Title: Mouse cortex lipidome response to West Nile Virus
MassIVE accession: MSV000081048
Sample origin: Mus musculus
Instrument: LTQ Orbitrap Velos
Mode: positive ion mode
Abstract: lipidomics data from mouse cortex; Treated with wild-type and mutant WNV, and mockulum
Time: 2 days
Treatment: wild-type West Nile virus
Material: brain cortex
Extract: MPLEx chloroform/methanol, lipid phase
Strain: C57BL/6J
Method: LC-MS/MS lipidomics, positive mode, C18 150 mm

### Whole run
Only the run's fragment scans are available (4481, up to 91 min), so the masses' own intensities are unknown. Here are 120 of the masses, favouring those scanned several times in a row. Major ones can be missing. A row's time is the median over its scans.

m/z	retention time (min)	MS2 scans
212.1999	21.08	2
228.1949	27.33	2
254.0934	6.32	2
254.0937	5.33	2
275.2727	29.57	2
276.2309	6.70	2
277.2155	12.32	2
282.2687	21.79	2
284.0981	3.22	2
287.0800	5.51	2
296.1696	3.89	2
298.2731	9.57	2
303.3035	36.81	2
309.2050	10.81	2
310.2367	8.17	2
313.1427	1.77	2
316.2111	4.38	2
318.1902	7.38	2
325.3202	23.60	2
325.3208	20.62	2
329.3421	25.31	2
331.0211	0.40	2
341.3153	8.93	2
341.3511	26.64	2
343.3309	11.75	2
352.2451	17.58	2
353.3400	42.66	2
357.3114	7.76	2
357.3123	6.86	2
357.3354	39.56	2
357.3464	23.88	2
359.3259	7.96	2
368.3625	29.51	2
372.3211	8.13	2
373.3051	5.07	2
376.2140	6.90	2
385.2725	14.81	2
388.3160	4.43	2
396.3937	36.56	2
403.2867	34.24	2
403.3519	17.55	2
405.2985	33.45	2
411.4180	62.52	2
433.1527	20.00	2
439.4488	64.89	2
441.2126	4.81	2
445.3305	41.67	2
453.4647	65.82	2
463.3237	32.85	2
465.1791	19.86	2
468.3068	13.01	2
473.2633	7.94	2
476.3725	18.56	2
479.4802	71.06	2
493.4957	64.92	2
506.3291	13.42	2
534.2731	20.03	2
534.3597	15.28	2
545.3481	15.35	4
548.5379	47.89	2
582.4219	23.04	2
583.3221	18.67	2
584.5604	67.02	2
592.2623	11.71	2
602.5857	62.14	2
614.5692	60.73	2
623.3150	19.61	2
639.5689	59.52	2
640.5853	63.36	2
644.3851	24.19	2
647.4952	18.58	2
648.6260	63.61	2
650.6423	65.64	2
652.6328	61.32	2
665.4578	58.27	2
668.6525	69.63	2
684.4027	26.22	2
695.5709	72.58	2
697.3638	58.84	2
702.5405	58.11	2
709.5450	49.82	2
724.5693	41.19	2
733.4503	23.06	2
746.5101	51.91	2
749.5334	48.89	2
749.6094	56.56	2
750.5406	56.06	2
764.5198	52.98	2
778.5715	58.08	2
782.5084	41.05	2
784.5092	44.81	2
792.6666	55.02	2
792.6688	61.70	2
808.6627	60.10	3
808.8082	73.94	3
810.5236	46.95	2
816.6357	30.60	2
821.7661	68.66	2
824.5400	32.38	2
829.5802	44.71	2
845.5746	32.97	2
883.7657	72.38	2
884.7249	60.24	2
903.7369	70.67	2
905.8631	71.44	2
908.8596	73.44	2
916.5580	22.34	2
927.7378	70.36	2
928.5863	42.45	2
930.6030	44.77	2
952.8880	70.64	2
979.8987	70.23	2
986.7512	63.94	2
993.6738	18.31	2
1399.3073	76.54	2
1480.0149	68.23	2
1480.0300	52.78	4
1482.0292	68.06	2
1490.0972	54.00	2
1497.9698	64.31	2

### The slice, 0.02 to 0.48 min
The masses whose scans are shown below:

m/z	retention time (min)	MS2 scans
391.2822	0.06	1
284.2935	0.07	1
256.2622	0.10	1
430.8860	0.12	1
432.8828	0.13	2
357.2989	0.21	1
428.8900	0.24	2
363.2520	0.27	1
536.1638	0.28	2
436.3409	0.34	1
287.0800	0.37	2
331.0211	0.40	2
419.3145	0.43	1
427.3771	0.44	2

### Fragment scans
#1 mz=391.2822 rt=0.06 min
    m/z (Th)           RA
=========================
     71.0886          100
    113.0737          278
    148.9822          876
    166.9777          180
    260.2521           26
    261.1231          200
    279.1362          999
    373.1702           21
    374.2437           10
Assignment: Tentative composition C24H39O4+. A better scan would help confirm this. Much of the strong signal is not assigned to this ion.

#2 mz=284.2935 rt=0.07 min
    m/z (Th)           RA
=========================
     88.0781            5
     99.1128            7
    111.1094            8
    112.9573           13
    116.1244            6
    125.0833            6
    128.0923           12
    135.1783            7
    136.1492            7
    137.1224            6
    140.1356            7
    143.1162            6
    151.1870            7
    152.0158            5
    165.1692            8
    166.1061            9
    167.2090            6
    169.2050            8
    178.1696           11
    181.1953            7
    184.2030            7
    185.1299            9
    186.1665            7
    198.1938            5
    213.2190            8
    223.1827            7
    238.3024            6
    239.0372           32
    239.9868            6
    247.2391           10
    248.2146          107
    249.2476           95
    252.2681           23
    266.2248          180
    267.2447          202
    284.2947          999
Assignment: Tentative composition C18H38NO+.

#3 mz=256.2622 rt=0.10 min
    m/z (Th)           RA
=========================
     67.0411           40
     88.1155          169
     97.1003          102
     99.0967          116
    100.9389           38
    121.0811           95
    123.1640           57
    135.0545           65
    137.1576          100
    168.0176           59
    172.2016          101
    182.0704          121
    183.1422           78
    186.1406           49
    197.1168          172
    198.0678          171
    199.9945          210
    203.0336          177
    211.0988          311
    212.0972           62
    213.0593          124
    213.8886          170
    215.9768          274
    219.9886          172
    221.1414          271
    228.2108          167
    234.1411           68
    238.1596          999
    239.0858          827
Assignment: Tentative composition C16H34NO+.

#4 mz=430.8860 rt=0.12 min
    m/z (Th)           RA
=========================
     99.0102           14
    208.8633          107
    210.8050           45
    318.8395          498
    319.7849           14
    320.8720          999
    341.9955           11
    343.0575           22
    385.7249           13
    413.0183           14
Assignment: Reads as inorganic or metal-containing ion. A better scan would help confirm this.

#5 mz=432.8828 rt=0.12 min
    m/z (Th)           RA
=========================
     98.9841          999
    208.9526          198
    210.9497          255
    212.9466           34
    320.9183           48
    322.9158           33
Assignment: Reads as inorganic or metal-containing ion.

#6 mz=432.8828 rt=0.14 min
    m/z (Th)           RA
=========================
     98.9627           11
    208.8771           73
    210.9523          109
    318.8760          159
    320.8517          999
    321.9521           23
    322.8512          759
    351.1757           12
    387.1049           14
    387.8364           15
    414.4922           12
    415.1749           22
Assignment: Reads as inorganic or metal-containing ion. A better scan would help confirm this.

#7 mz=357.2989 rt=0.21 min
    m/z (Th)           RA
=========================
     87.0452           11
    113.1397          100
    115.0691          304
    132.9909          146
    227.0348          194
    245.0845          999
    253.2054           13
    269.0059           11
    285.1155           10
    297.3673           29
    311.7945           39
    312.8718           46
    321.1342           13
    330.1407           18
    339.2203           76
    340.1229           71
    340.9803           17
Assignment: Tentative composition C21H41O4+. A better scan would help confirm this. Much of the strong signal is not assigned to this ion.

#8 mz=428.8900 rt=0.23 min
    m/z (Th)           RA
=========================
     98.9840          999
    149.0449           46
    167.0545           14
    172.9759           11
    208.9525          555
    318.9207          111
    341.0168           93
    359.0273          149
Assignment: Likely Tris(1,3-dichloro-2-propyl) phosphate, O=P(OC(CCl)CCl)(OC(CCl)CCl)OC(CCl)CCl or a close isomer (C9H15Cl6O4P, [M+H]+). Class: Organic phosphoric acids and derivatives.
Assigned peaks: 208.9525 C3H8Cl2O4P+
Candidates for C9H15Cl6O4P [M+H]+, with the chance of each: 0.40 Tris(1,3-dichloro-2-propyl) phosphate, O=P(OC(CCl)CCl)(OC(CCl)CCl)OC(CCl)CCl | 0.60 something else

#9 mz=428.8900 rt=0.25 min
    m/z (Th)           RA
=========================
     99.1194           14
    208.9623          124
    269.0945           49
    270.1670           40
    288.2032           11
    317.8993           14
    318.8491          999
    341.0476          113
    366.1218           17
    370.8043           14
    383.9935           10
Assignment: Ion formula C9H16Cl6O4P+; adduct and structure open. A better scan would help confirm this. Much of the strong signal is not assigned to this ion.

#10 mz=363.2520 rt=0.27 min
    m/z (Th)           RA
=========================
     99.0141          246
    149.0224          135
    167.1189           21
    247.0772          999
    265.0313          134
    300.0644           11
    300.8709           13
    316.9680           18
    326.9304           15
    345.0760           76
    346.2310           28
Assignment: Tentative composition C22H35O4+. A better scan would help confirm this. Much of the strong signal is not assigned to this ion.

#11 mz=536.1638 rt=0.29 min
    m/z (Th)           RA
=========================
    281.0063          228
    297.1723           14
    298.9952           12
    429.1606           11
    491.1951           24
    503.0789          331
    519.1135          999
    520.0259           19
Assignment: Reads as siloxane background ion. A better scan would help confirm this.

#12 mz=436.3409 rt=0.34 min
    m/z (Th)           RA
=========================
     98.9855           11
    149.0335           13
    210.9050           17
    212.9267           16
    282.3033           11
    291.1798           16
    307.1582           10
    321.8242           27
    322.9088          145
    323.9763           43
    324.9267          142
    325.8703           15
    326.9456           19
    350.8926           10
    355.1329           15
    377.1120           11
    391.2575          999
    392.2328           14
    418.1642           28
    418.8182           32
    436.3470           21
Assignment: Tentative composition C26H46NO4+. A better scan would help confirm this. Much of the strong signal is not assigned to this ion.

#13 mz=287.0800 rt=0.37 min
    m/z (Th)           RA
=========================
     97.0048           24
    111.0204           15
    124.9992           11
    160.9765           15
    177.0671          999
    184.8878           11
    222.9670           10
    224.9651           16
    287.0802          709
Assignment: Tentative composition C9H21O6P2+.
Assigned peaks: 177.0671 C7H14O3P+ (C2H7O3P lost) | 287.0802 C9H21O6P2+ precursor
Candidates for C9H20O6P2 [M+H]+, with the chance of each: 0.29 CCC1(COP(C)(=O)OC)COP(C)(=O)OC1 | 0.71 something else

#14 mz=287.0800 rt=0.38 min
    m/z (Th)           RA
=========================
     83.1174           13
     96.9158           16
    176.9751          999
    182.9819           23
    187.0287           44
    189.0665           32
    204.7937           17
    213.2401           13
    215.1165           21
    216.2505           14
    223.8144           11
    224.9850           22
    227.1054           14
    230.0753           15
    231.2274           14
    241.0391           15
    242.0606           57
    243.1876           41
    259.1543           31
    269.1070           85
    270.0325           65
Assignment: Tentative composition C10H15N4O4S+. A better scan would help confirm this.

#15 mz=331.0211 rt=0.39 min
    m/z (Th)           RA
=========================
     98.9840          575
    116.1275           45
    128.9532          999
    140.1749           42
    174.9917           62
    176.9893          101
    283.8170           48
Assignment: Reads as inorganic or metal-containing ion.

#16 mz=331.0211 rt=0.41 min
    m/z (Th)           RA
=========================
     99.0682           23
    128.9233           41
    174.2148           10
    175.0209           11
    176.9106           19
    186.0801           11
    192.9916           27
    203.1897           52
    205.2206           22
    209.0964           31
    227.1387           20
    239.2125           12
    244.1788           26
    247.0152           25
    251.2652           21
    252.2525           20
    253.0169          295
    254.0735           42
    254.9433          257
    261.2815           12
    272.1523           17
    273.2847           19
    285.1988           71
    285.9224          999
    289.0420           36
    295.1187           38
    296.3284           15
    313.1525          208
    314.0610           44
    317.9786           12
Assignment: Reads as inorganic or metal-containing ion. A better scan would help confirm this.

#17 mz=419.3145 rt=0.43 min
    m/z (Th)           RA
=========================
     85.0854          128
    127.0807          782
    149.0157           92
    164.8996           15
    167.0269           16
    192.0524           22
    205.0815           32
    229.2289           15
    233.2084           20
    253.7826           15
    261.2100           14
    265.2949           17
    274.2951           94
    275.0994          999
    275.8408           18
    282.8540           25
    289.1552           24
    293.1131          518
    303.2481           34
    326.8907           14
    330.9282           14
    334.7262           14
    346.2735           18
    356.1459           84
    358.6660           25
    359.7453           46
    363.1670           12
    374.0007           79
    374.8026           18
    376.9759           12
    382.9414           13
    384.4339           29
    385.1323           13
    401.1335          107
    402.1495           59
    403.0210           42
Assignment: Tentative composition C26H43O4+. A better scan would help confirm this. Much of the strong signal is not assigned to this ion.

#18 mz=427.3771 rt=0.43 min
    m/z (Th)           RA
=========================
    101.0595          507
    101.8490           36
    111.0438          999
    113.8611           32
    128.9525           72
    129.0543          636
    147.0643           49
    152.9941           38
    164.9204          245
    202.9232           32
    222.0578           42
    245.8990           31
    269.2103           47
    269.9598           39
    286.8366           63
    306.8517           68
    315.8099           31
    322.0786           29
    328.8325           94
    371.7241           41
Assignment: Tentative formulas, best first: C26H51O4+ 0.76. Top candidate: [M+H]+ of C26H50O4. Under C26H51O4+: fragments: 269.2103 C16H29O3+, 147.0643 C6H11O4+, 129.0543 C6H9O3+, 111.0438 C6H7O2+, 101.0595 C5H9O2+.

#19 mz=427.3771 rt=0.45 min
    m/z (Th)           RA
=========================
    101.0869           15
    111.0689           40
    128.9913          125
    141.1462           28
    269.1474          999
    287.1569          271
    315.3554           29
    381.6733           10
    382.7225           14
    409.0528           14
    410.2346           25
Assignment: Ion formula C26H51O4+; adduct and structure open. A better scan would help confirm this. Much of the strong signal is not assigned to this ion.

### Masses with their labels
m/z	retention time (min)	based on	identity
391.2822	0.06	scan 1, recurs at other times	tentatively C24H39O4+ (the spectrum may be mixed) (perhaps background, or a peak's tail)
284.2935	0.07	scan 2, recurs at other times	tentatively C18H38NO+ (perhaps background, or a peak's tail)
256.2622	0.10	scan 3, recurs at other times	tentatively C16H34NO+ (perhaps background, or a peak's tail)
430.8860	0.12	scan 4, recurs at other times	probably an inorganic or metal-containing ion (perhaps background, or a peak's tail)
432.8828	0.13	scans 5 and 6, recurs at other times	probably an inorganic or metal-containing ion (perhaps background, or a peak's tail)
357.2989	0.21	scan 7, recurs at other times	tentatively C21H41O4+ (the spectrum may be mixed) (perhaps background, or a peak's tail)
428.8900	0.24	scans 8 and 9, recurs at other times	likely Tris(1,3-dichloro-2-propyl) phosphate or an isomer, C9H15Cl6O4P [M+H]+, usually a lab contaminant (perhaps background, or a peak's tail)
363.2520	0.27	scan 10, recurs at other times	tentatively C22H35O4+ (the spectrum may be mixed) (perhaps background, or a peak's tail)
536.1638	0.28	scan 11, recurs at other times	probably a siloxane background ion (perhaps background, or a peak's tail)
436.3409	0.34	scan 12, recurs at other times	tentatively C26H46NO4+ (the spectrum may be mixed) (perhaps background, or a peak's tail)
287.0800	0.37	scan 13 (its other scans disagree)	tentatively C9H21O6P2+
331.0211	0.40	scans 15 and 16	probably an inorganic or metal-containing ion
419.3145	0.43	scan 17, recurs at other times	tentatively C26H43O4+ (the spectrum may be mixed) (perhaps background, or a peak's tail)
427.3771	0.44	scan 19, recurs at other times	probably C26H51O4+ (the spectrum may be mixed) (perhaps background, or a peak's tail)